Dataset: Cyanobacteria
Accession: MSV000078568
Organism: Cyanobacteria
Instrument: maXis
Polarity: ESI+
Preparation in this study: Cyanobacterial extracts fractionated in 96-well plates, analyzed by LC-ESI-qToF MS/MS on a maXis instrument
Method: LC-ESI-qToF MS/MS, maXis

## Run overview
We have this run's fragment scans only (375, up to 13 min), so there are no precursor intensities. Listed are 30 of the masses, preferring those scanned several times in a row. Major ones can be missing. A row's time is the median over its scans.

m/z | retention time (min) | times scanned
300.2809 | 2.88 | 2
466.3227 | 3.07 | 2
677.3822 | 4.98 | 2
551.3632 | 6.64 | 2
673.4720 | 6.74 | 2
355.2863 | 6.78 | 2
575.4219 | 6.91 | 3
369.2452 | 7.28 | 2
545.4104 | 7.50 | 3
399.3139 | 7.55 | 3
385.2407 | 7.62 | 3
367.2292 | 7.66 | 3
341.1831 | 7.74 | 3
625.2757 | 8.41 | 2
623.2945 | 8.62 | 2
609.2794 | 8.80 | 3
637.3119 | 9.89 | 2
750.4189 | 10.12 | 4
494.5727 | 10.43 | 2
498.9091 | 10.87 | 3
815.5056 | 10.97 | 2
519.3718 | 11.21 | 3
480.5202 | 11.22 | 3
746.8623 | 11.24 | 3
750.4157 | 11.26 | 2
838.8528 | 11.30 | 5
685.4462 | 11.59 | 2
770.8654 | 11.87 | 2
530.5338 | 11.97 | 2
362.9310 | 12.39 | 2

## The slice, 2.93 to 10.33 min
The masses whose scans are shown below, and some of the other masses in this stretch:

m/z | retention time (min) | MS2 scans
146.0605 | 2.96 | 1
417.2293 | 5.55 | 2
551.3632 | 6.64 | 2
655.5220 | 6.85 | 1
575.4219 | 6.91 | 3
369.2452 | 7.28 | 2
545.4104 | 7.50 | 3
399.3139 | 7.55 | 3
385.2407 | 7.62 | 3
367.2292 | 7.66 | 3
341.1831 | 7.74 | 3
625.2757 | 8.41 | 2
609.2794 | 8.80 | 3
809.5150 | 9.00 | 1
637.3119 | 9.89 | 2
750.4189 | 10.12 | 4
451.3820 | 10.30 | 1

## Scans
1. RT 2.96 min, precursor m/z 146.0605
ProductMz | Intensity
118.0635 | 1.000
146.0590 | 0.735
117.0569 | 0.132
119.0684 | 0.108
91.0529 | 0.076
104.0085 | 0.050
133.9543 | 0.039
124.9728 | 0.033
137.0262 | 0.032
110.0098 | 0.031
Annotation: Composition C9H8NO+; not identified further. A better scan would help confirm this. Confidence 0.93.
Assigned peaks: 91.0529 C7H7+ (loss of C2HNO) | 118.0635 C8H8N+ (loss of CO) | 146.0590 precursor

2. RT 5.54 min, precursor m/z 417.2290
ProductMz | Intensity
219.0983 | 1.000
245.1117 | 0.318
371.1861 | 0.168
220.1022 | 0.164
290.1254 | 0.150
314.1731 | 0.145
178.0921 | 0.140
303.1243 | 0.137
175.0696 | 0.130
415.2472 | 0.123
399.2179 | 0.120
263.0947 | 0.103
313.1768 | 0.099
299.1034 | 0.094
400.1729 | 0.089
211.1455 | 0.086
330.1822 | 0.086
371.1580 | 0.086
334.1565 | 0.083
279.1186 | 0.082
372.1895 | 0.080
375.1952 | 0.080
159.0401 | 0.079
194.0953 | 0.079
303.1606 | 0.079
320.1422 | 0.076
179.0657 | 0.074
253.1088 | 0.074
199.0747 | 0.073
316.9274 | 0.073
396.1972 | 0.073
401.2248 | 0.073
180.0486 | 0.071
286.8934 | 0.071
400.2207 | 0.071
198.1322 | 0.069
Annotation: Ion formula probably C22H34NaO6+. A better scan would help confirm this. Confidence 0.73.
Assigned peaks: 159.0401 C8H8NaO2+ | 179.0657 C8H12NaO3+ | 219.0983 C11H16NaO3+ | 253.1088 C13H17O5+ | 279.1186 C13H20NaO5+ | 303.1606 C18H23O4+ | 371.1861 C20H28NaO5+ (loss of C2H6O) | 399.2179 C22H32NaO5+ (loss of H2O)

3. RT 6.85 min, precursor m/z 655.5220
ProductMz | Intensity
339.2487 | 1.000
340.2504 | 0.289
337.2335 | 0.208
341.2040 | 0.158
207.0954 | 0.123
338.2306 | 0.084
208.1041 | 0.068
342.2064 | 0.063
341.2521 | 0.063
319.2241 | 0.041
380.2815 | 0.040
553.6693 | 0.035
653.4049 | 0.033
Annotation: Ion formula probably C44H67N2O2+. This ion alone may not settle the call. Some main peaks are unassigned, so the spectrum may be mixed.

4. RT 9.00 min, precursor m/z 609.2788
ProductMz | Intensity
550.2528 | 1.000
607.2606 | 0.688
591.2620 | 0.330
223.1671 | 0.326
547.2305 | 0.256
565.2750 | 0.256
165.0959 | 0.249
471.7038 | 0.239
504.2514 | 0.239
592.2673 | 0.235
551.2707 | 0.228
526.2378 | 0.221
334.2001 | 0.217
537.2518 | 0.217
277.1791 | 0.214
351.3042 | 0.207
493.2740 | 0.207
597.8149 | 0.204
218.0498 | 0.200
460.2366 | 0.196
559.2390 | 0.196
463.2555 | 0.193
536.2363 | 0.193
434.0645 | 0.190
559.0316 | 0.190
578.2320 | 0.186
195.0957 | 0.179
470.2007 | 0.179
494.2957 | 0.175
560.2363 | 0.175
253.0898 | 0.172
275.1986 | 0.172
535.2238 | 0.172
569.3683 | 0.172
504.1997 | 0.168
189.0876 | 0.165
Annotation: Ion formula probably C23H41N6O13+. This spectrum alone may not be enough to confirm it. Confidence 0.54.
Assigned peaks: 526.2378 C19H36N5O12+ (loss of C4H5NO) | 535.2238 C21H35N4O12+ (loss of C2H6N2O) | 537.2518 C20H37N6O11+ (loss of C3H4O2) | 551.2707 C21H39N6O11+ (loss of C2H2O2) | 559.2390 C22H35N6O11+ | 578.2320 C22H36N5O13+ (loss of CH5N) | 591.2620 C23H39N6O12+ (loss of H2O)

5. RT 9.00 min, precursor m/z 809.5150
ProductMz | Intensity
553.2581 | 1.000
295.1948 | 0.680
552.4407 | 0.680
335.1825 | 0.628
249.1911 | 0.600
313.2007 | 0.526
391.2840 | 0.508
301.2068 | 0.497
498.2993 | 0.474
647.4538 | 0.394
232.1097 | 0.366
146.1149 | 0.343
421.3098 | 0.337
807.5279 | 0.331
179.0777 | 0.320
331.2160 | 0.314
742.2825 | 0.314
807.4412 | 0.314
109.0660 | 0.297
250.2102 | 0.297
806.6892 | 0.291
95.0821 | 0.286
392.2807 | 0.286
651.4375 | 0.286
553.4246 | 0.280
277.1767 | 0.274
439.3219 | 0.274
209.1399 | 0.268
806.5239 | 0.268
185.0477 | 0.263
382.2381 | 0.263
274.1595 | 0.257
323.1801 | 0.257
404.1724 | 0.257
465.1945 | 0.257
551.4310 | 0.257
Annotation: Ion formula probably C46H75NaO8P+. This ion alone may not settle the call. Confidence 0.75.
Assigned peaks: 109.0660 C7H9O+ | 209.1399 C9H21O5+ | 647.4538 C40H65NaO3P+

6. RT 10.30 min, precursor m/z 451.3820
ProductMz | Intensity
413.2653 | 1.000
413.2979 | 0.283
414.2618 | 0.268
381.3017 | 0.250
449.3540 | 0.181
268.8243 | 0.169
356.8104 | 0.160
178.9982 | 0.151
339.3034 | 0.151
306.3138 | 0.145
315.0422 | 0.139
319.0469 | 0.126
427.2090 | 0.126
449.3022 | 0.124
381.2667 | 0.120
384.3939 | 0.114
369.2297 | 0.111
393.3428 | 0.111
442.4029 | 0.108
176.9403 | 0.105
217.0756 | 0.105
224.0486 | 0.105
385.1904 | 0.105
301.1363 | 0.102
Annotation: Ion formula probably C28H51O4+. Possibly formed in the source.

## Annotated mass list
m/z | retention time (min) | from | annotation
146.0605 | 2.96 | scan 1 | probably C9H8NO+
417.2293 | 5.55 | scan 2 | tentatively C22H34NaO6+
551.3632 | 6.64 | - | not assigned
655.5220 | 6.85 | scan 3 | tentatively C44H67N2O2+ (the spectrum may be mixed)
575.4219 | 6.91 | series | probably a PEG-type polymer or detergent, in a series with steps of C2H4O
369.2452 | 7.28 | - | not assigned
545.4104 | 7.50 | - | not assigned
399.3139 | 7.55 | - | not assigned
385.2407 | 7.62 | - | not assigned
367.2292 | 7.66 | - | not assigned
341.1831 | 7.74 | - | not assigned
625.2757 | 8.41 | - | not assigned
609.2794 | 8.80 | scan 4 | tentatively C23H41N6O13+
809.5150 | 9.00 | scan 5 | tentatively C46H75NaO8P+
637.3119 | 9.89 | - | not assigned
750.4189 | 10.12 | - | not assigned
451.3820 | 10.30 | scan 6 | tentatively C28H51O4+